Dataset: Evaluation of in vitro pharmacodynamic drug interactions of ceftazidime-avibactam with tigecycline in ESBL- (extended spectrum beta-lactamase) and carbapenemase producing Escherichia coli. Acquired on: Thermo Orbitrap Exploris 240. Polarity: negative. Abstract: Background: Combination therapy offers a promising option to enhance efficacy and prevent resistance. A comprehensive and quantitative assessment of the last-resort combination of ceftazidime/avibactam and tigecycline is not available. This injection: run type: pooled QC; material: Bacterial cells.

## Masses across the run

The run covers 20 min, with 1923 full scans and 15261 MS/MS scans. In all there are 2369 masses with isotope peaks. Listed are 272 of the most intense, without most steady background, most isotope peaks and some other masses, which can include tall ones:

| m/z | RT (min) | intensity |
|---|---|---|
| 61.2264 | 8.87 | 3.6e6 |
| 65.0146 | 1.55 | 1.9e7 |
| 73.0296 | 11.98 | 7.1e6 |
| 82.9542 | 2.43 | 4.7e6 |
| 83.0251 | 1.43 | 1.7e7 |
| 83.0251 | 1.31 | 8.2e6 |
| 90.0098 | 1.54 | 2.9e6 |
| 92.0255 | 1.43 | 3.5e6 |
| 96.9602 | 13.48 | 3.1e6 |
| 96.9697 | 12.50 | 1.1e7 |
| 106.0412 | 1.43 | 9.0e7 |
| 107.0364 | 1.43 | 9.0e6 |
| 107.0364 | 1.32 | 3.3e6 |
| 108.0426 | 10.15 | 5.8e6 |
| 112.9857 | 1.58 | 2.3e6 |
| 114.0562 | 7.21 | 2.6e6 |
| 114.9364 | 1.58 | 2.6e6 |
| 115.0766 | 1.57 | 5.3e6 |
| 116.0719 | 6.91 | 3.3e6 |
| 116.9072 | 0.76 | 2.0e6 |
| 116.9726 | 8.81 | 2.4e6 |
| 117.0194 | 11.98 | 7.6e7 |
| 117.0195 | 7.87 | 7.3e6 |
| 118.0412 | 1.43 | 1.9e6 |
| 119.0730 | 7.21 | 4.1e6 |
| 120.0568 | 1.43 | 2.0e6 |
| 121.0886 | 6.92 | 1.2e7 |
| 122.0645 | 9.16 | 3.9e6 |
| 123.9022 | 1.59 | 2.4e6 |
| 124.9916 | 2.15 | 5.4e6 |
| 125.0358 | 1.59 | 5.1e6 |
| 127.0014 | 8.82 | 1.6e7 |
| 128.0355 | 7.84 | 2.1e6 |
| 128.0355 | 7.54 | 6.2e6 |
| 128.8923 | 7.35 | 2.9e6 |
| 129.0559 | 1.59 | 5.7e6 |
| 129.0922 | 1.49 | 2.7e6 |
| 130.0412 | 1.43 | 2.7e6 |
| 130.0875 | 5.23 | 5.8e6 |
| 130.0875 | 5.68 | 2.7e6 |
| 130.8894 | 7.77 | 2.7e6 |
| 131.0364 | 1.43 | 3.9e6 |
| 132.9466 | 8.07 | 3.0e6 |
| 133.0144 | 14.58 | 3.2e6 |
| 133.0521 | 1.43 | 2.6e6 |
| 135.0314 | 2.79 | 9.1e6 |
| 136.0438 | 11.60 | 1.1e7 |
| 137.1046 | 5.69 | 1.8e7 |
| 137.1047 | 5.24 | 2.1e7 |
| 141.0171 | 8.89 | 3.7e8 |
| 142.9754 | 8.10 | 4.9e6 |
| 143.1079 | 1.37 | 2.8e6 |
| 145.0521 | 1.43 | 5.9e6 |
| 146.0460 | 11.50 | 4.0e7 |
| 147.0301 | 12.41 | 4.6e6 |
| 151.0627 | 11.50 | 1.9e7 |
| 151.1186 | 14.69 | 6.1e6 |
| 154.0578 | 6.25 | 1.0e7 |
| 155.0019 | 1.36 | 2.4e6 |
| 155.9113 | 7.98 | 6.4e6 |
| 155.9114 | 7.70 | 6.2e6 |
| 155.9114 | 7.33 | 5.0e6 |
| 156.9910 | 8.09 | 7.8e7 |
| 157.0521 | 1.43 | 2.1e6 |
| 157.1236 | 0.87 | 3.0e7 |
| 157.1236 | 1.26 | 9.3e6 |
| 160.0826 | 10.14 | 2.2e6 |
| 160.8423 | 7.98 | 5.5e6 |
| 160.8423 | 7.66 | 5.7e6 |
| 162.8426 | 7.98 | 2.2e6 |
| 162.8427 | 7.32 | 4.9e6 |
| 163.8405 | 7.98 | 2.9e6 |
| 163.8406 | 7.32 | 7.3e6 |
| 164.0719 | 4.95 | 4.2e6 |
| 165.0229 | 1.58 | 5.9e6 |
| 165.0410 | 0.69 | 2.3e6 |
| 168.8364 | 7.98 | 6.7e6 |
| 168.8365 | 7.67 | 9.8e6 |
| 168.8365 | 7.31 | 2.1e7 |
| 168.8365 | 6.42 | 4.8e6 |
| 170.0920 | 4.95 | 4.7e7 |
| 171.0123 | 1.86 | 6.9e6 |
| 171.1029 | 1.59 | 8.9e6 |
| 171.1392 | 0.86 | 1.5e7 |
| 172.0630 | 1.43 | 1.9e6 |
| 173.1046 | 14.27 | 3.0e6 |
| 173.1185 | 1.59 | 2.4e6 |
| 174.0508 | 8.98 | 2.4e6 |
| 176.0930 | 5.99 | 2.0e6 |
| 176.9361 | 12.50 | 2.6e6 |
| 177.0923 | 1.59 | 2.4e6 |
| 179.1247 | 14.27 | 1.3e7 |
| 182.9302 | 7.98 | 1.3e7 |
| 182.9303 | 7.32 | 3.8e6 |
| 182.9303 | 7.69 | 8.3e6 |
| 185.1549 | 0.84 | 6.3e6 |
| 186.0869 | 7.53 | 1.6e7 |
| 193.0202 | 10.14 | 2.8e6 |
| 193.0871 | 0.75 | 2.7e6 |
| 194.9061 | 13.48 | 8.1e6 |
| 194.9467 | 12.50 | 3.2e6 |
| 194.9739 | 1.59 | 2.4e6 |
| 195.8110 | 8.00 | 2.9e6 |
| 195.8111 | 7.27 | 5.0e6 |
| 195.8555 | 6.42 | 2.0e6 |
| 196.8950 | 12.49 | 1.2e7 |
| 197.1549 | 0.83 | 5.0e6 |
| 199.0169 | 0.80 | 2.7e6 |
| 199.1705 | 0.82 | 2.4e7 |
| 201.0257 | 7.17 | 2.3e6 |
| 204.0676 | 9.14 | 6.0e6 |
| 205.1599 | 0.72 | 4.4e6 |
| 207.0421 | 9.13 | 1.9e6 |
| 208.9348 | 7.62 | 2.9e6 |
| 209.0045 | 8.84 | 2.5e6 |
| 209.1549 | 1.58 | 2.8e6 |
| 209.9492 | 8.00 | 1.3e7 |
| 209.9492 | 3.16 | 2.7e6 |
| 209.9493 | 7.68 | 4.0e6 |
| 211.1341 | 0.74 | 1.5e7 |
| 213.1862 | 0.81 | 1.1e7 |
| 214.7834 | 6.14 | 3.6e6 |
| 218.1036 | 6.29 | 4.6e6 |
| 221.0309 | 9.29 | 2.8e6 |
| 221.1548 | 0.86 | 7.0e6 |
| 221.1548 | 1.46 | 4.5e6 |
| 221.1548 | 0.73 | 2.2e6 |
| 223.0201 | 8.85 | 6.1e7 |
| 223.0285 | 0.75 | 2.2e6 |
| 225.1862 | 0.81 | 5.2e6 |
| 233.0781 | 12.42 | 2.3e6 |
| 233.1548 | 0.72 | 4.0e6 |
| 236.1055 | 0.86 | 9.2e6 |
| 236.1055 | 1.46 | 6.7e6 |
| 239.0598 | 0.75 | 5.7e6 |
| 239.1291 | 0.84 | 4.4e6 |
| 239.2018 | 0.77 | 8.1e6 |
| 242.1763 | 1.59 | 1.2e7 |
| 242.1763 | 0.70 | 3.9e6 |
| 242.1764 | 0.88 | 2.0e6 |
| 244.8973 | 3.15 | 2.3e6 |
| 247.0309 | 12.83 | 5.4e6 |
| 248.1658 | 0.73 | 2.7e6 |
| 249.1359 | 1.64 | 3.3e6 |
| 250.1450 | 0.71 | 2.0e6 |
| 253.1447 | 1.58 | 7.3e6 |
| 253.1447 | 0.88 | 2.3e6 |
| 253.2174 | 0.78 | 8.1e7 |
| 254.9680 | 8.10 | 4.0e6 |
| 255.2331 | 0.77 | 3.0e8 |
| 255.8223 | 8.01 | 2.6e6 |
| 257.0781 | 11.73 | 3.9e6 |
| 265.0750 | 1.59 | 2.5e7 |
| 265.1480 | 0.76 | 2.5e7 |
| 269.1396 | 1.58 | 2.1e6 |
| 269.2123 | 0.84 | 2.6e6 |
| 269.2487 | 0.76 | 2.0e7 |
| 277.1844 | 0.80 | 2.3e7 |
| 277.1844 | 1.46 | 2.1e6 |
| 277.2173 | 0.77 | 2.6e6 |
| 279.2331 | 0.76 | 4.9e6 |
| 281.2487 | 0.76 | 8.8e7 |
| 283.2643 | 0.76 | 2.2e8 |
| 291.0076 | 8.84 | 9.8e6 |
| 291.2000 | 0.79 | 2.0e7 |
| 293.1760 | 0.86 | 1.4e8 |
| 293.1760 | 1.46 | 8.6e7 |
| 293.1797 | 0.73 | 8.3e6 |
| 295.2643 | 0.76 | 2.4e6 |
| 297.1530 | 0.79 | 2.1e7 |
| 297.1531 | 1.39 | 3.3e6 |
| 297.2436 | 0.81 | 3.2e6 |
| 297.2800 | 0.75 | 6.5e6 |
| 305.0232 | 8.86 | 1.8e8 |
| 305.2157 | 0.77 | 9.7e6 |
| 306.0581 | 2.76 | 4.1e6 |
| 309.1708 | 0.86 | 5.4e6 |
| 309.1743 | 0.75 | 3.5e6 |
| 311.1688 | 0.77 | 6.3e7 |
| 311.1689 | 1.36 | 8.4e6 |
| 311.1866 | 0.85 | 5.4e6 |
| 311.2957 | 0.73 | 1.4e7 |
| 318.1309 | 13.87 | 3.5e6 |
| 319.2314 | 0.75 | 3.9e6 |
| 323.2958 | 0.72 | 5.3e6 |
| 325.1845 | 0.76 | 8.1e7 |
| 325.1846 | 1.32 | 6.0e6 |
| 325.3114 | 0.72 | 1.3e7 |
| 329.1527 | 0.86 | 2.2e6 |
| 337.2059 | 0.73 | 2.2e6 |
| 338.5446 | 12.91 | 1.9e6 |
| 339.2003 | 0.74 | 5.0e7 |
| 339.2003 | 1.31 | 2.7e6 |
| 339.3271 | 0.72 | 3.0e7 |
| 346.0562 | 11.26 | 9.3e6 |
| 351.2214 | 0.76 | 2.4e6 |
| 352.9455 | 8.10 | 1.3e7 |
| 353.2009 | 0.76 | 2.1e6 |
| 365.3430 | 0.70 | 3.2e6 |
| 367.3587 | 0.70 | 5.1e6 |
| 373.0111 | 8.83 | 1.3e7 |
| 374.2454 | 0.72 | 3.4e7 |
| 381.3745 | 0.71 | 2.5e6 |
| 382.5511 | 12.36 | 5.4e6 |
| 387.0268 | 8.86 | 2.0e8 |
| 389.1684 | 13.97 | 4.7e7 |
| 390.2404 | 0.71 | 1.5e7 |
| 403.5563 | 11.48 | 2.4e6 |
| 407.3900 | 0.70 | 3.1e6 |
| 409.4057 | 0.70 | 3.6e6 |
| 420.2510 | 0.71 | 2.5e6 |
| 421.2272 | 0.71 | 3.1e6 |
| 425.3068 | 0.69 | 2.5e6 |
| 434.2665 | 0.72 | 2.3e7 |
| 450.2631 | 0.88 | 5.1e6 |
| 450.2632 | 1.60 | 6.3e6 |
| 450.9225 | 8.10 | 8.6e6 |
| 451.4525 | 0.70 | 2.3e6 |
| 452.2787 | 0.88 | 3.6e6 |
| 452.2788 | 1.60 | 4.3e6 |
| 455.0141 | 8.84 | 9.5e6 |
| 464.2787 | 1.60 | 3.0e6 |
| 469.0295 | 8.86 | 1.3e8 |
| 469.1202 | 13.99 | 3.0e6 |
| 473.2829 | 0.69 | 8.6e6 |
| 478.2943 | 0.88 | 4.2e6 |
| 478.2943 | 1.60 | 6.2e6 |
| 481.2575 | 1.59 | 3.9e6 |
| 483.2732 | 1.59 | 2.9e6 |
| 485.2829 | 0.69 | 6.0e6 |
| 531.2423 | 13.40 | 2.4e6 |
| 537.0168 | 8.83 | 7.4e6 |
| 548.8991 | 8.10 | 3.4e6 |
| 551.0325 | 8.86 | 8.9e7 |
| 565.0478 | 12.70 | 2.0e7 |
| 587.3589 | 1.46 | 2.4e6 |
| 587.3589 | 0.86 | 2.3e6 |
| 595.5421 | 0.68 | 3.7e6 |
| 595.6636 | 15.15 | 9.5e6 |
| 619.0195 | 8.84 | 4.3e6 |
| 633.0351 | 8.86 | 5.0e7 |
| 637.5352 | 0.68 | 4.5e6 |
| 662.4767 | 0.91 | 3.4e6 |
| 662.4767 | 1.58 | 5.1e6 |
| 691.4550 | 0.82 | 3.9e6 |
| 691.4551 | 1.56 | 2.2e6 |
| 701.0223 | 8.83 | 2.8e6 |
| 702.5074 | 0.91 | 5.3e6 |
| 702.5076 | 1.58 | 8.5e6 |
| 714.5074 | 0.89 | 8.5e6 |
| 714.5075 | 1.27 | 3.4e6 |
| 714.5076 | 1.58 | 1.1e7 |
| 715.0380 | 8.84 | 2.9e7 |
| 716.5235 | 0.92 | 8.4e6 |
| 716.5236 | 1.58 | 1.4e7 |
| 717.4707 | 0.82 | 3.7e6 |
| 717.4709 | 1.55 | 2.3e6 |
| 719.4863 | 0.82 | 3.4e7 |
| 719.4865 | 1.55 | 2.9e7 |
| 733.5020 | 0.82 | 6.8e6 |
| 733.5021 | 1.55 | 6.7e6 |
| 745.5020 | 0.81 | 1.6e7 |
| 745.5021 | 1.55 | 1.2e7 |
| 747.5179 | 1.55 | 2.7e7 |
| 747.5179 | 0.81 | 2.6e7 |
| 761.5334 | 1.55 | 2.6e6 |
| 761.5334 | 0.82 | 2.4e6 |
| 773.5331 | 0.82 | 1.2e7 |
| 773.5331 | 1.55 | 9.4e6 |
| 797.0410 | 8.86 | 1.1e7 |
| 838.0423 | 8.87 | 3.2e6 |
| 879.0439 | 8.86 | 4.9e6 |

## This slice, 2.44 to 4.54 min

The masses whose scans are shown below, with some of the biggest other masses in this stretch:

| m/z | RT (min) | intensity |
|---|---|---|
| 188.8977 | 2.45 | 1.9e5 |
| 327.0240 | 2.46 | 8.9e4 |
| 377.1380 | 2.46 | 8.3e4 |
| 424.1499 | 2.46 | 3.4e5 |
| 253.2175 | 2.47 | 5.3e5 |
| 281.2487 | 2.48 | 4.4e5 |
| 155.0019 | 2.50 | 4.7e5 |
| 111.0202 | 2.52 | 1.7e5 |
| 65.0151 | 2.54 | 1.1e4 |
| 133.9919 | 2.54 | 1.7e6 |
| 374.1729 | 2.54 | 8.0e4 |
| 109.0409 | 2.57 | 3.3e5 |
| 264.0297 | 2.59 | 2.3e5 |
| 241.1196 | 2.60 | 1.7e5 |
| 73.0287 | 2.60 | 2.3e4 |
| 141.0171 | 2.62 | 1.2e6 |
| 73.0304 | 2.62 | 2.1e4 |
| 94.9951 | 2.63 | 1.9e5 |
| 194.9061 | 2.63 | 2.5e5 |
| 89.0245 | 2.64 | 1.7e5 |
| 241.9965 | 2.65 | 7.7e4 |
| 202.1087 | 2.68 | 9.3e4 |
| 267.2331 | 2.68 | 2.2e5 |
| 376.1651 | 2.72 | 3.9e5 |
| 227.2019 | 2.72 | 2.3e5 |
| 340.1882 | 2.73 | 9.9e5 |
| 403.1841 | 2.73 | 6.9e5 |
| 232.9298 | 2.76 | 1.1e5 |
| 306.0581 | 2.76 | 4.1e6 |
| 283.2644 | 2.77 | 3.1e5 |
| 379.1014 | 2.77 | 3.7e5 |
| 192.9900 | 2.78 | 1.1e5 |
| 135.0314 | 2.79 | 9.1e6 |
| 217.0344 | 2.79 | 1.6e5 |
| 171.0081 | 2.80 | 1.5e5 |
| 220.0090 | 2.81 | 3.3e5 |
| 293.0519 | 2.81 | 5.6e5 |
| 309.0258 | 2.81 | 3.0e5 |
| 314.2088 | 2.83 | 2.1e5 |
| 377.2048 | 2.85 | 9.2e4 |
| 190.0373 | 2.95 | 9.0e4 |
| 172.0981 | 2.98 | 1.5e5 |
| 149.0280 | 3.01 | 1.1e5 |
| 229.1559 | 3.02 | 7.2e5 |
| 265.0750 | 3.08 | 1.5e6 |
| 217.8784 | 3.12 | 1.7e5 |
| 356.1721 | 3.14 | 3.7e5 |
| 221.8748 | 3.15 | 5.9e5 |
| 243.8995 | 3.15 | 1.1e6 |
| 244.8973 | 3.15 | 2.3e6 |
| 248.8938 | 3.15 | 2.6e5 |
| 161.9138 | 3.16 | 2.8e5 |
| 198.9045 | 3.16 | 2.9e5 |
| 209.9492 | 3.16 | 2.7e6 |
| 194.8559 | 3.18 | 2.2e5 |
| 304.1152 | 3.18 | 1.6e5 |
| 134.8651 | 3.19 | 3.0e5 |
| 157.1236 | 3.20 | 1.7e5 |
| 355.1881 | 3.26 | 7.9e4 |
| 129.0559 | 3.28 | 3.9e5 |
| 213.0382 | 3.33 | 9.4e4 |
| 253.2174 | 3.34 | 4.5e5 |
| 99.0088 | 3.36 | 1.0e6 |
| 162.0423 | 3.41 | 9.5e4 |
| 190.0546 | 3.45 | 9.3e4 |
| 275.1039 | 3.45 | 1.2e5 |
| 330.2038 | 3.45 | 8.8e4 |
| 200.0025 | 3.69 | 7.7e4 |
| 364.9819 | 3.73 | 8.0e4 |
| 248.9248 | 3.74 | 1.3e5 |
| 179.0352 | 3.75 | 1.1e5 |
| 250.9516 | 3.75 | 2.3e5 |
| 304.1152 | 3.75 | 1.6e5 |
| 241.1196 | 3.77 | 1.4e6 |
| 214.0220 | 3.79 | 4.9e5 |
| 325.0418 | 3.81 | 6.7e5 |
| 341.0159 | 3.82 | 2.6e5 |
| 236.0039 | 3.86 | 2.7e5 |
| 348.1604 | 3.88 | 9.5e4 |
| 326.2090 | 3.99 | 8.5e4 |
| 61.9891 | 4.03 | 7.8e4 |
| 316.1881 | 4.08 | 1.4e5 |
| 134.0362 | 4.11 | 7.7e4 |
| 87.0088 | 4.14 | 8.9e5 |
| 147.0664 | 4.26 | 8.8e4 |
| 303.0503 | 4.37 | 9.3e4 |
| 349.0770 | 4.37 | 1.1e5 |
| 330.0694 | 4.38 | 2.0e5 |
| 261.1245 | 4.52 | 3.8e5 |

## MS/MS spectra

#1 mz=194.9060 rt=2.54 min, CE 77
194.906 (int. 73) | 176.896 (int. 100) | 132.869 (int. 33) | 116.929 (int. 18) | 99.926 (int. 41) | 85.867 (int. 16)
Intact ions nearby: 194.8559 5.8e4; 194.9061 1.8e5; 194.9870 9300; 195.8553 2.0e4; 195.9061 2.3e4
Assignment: Reads as inorganic or metal-containing ion. A better scan would help confirm this.

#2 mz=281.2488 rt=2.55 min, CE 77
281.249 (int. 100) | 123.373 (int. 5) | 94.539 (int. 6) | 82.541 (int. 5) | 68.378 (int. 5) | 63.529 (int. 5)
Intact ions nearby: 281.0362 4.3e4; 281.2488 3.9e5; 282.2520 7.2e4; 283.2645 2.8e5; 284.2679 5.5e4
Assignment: The ion is C18H33O2-. A better scan would help confirm this.

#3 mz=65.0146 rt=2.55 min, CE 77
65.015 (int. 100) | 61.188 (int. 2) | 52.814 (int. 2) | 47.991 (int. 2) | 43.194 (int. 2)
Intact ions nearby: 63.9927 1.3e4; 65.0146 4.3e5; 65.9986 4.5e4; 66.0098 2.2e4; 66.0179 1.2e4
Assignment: The ion is C3HN2-. A better scan would help confirm this.

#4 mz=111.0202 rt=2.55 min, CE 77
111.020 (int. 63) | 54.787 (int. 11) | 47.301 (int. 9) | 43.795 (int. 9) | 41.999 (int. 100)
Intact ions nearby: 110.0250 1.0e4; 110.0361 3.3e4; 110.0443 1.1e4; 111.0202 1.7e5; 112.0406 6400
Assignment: The ion is C4H3N2O2-. A better scan would help confirm this.
Peak assignments: m/z 41.999 CNO- loss of C3H3NO; m/z 111.020 C4H3N2O2- precursor

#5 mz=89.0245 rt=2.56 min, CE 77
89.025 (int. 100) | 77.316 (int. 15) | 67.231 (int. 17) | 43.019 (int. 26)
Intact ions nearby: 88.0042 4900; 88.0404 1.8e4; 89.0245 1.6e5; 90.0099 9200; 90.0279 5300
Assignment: The ion is C3H5O3-. A better scan would help confirm this.

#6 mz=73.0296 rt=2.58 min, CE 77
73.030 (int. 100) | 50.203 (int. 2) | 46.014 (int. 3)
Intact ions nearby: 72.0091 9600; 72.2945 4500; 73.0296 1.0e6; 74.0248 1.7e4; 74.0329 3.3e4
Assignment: The ion is C3H5O2-. A better scan would help confirm this.

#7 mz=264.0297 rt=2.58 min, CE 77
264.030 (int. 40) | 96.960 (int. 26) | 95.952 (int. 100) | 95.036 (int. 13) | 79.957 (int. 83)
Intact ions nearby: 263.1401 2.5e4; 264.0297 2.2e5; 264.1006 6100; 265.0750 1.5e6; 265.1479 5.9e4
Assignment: Likely Avibactam, NC(=O)C1CCC2CN1C(=O)N2OS(=O)(=O)O (C7H11N3O6S, [M-H]-).
Peak assignments: m/z 95.036 C2H7O4-; m/z 96.960 HO4S- hydrogen sulfate; m/z 264.030 C7H10N3O6S- precursor
Structure candidates for C7H11N3O6S [M-H]-, most likely first: Avibactam, NC(=O)C1CCC2CN1C(=O)N2OS(=O)(=O)O (0.80); none of these (0.20)

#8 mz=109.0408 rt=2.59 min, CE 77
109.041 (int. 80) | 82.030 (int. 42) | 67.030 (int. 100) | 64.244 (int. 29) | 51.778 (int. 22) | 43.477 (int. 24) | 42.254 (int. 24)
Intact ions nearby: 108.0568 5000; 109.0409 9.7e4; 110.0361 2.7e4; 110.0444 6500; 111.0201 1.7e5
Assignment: Likely formula C5H6N2O ([M-H]-, ion C5H5N2O-).
Peak assignments: m/z 67.030 C3H3N2- loss of C2H2O; m/z 82.030 C4H4NO- loss of HCN; m/z 109.041 C5H5N2O- precursor
Structure candidates for C5H6N2O [M-H]-, most likely first: N-[(Z)-2-cyanoethenyl]acetamide, CC(=O)NC=CC#N (0.36); N-(1-cyanoethenyl)acetamide, C=C(C#N)NC(C)=O (0.12); 1-Acetylimidazole, CC(=O)n1ccnc1 (0.04); none of these (0.48)

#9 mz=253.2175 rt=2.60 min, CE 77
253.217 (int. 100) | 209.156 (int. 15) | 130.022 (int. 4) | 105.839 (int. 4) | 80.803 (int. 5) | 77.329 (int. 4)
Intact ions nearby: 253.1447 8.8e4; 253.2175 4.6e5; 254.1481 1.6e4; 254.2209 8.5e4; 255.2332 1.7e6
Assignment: The ion is C16H29O2-. A better scan would help confirm this.

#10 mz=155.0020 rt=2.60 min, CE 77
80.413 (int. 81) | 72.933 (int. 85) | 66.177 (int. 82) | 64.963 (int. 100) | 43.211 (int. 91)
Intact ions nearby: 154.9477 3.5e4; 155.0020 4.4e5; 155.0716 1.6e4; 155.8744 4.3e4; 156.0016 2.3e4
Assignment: Best ion formula, uncertain: C3H7O5S-. A better scan would help confirm this. Some main peaks are unassigned, so the spectrum may be mixed.

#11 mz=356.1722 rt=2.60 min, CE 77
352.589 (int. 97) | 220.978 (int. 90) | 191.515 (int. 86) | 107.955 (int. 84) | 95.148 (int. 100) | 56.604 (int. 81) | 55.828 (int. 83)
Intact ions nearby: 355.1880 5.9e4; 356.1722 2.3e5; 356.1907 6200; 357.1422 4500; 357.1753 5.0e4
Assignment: Best ion formula, uncertain: C17H26NO7-. A better scan would help confirm this. Some main peaks are unassigned, so the spectrum may be mixed.

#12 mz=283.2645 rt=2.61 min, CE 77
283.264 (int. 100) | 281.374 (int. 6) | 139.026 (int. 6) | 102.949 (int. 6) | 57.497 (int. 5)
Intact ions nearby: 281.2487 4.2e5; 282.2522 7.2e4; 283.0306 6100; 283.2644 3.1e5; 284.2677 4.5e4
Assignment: The ion is C18H35O2-. A better scan would help confirm this.

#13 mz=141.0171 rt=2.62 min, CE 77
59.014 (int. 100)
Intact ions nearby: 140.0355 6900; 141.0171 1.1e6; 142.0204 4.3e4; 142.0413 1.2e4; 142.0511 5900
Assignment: Best ion formula, uncertain: C4H6NaO4-. Another ion of the same compound would help confirm this.
Peak assignments: m/z 59.014 C2H3O2- loss of C2H3NaO2

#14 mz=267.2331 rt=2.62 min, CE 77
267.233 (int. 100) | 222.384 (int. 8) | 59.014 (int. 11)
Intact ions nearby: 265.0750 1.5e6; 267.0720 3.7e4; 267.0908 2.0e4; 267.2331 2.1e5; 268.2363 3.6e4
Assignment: The ion is C17H31O2-. A better scan would help confirm this.
Peak assignments: m/z 59.014 C2H3O2-; m/z 267.233 C17H31O2- precursor

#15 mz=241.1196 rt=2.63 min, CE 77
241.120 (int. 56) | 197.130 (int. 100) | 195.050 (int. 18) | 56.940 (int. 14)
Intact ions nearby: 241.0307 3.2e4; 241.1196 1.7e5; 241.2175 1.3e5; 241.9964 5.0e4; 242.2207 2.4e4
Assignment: Likely formula C11H18N2O4 ([M-H]-, ion C11H17N2O4-). The spectrum may be mixed.
Peak assignments: m/z 197.130 C10H17N2O2- loss of CO2; m/z 241.120 C11H17N2O4- precursor
Structure candidates for C11H18N2O4 [M-H]-, most likely first: CC=C(NC(=O)C(NC=O)C(C)CC)C(=O)O (in silico) (0.07); Pyroglutamylleucine, CC(C)CC(NC(=O)C1CCC(=O)N1)C(=O)O (0.06); CC(C)CC1NC(=O)C(CCC(=O)O)NC1=O (0.03); none of these (0.84)

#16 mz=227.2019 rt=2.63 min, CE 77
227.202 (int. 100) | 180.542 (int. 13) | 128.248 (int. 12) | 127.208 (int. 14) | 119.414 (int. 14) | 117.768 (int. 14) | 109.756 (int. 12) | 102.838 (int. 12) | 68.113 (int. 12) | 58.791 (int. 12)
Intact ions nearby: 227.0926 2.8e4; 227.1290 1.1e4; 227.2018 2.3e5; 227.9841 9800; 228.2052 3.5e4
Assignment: The ion is C14H27O2-. A better scan would help confirm this. Some main peaks are unassigned, so the spectrum may be mixed.

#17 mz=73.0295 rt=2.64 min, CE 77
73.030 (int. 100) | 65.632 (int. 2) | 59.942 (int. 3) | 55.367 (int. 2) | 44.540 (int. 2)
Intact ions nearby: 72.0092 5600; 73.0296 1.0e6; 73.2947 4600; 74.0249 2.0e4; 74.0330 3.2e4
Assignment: The ion is C3H5O2-. A better scan would help confirm this.

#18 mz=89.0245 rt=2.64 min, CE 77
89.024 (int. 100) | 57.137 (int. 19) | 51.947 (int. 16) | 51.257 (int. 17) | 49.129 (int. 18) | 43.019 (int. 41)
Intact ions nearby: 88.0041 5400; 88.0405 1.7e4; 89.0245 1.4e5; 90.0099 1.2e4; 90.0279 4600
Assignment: The ion is C3H5O3-. A better scan would help confirm this.

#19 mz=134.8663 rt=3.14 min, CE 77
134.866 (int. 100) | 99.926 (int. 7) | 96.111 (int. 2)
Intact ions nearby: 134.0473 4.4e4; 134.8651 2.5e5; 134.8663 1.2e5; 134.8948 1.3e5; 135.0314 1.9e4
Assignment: Reads as inorganic or metal-containing ion. A better scan would help confirm this. The spectrum may be mixed.

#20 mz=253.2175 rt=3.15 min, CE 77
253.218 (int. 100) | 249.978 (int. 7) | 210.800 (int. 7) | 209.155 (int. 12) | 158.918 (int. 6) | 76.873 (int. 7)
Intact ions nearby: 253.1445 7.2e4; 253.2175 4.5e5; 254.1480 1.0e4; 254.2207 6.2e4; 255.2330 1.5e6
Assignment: The ion is C16H29O2-. Possibly formed in the source.

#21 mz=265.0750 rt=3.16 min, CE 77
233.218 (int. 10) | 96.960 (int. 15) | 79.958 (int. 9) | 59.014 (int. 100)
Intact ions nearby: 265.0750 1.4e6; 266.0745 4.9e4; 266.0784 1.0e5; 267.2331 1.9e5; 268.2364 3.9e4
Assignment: Likely formula C10H18O6S ([M-H]-, ion C10H17O6S-). A better scan would help confirm this.
Peak assignments: m/z 59.014 C2H3O2-; m/z 96.960 HO4S-

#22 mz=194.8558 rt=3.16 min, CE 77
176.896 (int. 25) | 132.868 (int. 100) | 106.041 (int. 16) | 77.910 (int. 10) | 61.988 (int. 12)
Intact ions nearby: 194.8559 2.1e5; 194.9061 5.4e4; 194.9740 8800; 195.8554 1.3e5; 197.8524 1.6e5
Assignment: Reads as inorganic or metal-containing ion.

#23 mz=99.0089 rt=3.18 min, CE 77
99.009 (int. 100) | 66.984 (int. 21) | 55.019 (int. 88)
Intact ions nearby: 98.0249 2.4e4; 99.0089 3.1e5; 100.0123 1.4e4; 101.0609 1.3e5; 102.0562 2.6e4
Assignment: Likely formula C4H4O3 ([M-H]-, ion C4H3O3-). A better scan would help confirm this.
Peak assignments: m/z 55.019 C3H3O- loss of CO2; m/z 99.009 C4H3O3- precursor
Structure candidates for C4H4O3 [M-H]-, most likely first: Succinic anhydride, O=C1CCC(=O)O1 (0.14); 4-oxooxetane-2-carbaldehyde, O=CC1CC(=O)O1 (0.08); none of these (0.78)

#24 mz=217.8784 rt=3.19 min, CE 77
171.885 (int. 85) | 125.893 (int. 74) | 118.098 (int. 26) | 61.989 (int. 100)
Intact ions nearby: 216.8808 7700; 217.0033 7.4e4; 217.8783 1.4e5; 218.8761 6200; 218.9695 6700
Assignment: Reads as inorganic or metal-containing ion.

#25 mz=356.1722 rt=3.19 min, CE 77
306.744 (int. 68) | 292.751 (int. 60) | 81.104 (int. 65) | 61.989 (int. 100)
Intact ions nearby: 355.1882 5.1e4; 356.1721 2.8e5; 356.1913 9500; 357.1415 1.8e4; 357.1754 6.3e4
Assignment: Best ion formula, uncertain: C17H26NO7-. A better scan would help confirm this. Some main peaks are unassigned, so the spectrum may be mixed.

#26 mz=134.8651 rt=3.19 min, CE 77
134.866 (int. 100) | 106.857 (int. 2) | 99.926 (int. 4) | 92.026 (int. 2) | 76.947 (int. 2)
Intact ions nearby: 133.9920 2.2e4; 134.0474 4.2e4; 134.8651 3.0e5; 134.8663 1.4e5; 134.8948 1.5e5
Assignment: Reads as inorganic or metal-containing ion. The spectrum may be mixed.

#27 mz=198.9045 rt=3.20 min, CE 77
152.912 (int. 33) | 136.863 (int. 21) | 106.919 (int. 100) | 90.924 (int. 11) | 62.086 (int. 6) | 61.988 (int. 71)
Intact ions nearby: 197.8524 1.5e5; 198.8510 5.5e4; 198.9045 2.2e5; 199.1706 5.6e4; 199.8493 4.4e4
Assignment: Reads as inorganic or metal-containing ion.

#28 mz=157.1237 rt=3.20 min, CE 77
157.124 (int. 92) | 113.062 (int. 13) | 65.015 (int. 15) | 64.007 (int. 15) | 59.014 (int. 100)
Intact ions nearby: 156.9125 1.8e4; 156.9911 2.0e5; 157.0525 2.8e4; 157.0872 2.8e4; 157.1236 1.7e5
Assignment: Likely formula C9H18O2 ([M-H]-, ion C9H17O2-). The spectrum may be mixed.
Peak assignments: m/z 59.014 C2H3O2- loss of C7H14; m/z 157.124 C9H17O2- precursor
Structure candidates for C9H18O2 [M-H]-, most likely first: Heptyl acetate, CCCCCCCOC(C)=O (0.28); none of these (0.72)

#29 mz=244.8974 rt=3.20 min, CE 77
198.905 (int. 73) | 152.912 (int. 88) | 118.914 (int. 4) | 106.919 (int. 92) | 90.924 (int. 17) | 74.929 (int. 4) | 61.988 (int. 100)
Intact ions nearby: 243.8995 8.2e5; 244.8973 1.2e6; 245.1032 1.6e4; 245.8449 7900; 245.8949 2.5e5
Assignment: Reads as inorganic or metal-containing ion.

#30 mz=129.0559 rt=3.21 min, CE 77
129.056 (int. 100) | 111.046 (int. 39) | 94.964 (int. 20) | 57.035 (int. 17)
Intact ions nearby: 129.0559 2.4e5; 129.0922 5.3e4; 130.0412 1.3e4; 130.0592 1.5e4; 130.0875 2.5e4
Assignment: Likely formula C6H10O3 ([M-H]-, ion C6H9O3-).
Peak assignments: m/z 57.035 C3H5O- loss of C3H4O2; m/z 111.046 C6H7O2- loss of H2O; m/z 129.056 C6H9O3- precursor
Structure candidates for C6H10O3 [M-H]-, most likely first: 2-hydroxyhexanedial, O=CCCCC(O)C=O (0.28); 2-hydroxy-2-methylpentanedial, CC(O)(C=O)CCC=O (0.08); 3,6-dihydroxyhex-1-en-1-one, O=C=CC(O)CCCO (0.06); none of these (0.58)

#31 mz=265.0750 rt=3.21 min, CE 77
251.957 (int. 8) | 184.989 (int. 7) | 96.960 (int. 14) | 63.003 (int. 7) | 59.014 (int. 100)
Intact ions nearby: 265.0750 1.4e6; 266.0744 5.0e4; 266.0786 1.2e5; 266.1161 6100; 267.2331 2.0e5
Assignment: Best ion formula, uncertain: C10H17O6S-.
Peak assignments: m/z 59.014 C2H3O2-; m/z 96.960 HO4S-

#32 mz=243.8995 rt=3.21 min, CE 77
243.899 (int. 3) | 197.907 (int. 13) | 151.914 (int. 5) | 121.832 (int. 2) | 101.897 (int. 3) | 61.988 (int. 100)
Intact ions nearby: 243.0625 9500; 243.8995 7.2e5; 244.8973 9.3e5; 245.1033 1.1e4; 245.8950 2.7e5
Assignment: Reads as inorganic or metal-containing ion. A better scan would help confirm this.

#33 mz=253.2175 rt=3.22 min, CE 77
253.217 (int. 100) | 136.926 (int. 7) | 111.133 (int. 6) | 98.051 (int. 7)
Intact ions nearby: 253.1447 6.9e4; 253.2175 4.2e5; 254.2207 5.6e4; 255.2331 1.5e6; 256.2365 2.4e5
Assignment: The ion is C16H29O2-. Possibly formed in the source.

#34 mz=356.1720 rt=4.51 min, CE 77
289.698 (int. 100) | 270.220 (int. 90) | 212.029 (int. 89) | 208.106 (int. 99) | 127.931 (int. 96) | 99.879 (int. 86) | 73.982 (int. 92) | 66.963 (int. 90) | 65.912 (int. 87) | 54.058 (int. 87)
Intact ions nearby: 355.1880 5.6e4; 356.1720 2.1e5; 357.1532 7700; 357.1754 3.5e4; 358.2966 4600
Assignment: Best ion formula, uncertain: C17H26NO7-. A better scan would help confirm this. Some main peaks are unassigned, so the spectrum may be mixed.

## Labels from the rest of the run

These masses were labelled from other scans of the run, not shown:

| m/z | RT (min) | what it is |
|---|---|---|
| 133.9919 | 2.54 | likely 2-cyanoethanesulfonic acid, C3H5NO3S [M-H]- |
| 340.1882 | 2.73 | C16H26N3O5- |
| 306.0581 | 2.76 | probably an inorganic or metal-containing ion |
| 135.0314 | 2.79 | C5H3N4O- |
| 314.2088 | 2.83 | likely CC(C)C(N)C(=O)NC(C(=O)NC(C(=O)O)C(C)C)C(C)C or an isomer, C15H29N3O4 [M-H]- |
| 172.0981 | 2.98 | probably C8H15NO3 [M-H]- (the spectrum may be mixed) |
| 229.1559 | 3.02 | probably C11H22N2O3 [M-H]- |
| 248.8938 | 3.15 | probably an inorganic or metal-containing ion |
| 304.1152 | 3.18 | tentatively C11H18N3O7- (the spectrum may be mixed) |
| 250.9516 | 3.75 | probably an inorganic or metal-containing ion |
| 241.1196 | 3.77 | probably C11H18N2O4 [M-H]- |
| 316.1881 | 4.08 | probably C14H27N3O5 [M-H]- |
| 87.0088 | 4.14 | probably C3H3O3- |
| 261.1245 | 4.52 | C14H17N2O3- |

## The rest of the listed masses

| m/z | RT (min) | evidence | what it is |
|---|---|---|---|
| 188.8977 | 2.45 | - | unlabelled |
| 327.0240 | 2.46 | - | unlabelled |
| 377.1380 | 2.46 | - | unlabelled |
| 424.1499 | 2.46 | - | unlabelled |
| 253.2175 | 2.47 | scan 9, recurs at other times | probably C16H29O2- (perhaps background, or a peak's tail) |
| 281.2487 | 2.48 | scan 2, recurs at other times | probably C18H33O2- (perhaps background, or a peak's tail) |
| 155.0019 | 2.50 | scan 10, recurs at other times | tentatively C3H7O5S- (the spectrum may be mixed) (perhaps background, or a peak's tail) |
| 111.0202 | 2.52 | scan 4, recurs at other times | probably C4H3N2O2- (perhaps background, or a peak's tail) |
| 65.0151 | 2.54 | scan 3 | probably C3HN2- |
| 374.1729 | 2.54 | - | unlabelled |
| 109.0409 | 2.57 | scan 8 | probably C5H6N2O [M-H]- |
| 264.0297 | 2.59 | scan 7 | likely Avibactam, C7H11N3O6S [M-H]- |
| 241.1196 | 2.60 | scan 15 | probably C11H18N2O4 [M-H]- (the spectrum may be mixed) |
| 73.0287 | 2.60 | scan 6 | probably C3H5O2- |
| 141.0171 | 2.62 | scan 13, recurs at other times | tentatively C4H6NaO4- (perhaps background, or a peak's tail) |
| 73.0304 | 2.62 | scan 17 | probably C3H5O2- |
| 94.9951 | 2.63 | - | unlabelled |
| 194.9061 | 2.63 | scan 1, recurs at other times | probably an inorganic or metal-containing ion (perhaps background, or a peak's tail) |
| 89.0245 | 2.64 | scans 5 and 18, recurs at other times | probably C3H5O3- (perhaps background, or a peak's tail) |
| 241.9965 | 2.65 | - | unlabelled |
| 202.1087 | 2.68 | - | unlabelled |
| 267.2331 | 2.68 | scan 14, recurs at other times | probably C17H31O2- (perhaps background, or a peak's tail) |
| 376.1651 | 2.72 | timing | probably [M+Cl]- of the molecule that gives 340.1882 (C16H27N3O5) |
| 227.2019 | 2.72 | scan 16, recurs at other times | probably C14H27O2- (the spectrum may be mixed) (perhaps background, or a peak's tail) |
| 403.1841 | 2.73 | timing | probably [M+NO3]- of the molecule that gives 340.1882 (C16H27N3O5) |
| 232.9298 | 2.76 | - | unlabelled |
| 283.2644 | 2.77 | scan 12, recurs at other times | probably C18H35O2- (perhaps background, or a peak's tail) |
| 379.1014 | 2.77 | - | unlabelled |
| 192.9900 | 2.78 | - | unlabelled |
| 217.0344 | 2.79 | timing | probably [M-H+CH3COONa]- of the molecule that gives 135.0314 (C5H4N4O) |
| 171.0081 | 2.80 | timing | probably [M+Cl]- of the molecule that gives 135.0314 (C5H4N4O) |
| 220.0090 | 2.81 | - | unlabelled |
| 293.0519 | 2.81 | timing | probably [2M+Na-2H]- of the molecule that gives 135.0314 (C5H4N4O) |
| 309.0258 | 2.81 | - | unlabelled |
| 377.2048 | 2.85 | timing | probably [M+NO3]- of the molecule that gives 314.2088 (likely CC(C)C(N)C(=O)NC(C(=O)NC(C(=O)O)C(C)C)C(C)C or an isomer) |
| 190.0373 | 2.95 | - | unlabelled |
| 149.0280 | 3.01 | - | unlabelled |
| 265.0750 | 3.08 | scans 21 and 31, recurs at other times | probably C10H18O6S [M-H]- (perhaps background, or a peak's tail) |
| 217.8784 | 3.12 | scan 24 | probably an inorganic or metal-containing ion |
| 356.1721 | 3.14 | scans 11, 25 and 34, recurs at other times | tentatively C17H26NO7- (the spectrum may be mixed) (perhaps background, or a peak's tail) |
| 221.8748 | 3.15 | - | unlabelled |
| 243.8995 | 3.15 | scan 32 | probably an inorganic or metal-containing ion |
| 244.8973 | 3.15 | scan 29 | probably an inorganic or metal-containing ion |
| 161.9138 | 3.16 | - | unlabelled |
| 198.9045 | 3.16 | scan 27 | probably an inorganic or metal-containing ion |
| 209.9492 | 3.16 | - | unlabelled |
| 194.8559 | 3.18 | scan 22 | probably an inorganic or metal-containing ion |
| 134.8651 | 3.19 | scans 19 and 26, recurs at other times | probably an inorganic or metal-containing ion (perhaps background, or a peak's tail) |
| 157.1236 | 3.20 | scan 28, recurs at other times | probably C9H18O2 [M-H]- (the spectrum may be mixed) (perhaps background, or a peak's tail) |
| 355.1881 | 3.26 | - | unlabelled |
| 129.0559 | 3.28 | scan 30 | probably C6H10O3 [M-H]- |
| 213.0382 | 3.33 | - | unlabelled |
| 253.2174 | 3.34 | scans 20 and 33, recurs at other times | probably C16H29O2- (perhaps background, or a peak's tail) |
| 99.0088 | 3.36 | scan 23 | probably C4H4O3 [M-H]- |
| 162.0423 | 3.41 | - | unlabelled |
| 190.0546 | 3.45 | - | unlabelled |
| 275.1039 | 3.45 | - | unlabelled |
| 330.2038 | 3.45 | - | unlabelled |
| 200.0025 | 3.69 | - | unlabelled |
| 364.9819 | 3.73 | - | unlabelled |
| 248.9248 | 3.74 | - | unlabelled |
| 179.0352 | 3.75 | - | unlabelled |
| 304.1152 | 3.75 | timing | probably [M+NO3]- of the molecule that gives 241.1196 (C11H18N2O4) |
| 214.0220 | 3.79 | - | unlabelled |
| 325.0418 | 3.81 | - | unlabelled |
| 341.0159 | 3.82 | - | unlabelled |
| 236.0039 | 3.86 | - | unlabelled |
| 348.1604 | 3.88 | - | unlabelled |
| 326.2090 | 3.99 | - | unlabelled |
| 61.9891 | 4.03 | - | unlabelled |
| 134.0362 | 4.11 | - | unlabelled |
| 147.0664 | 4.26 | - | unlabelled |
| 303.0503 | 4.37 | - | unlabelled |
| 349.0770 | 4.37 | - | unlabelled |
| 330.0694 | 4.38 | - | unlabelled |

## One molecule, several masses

- At 2.73 min, 3 masses probably come from one molecule, C16H27N3O5: 340.1882 [M-H]-, 376.1651 [M+Cl]- and 403.1841 [M+NO3]-.
- At 2.79 min, 4 masses probably come from one molecule, C5H4N4O: 135.0314 [M-H]-, 171.0081 [M+Cl]-, 217.0344 [M-H+CH3COONa]- and 293.0519 [2M+Na-2H]-.
- At 2.83 min, 2 masses probably come from one molecule, likely CC(C)C(N)C(=O)NC(C(=O)NC(C(=O)O)C(C)C)C(C)C or an isomer (C15H29N3O4): 314.2088 [M-H]- and 377.2048 [M+NO3]-.
- At 3.77 min, 2 masses probably come from one molecule, C11H18N2O4: 241.1196 [M-H]- and 304.1152 [M+NO3]-.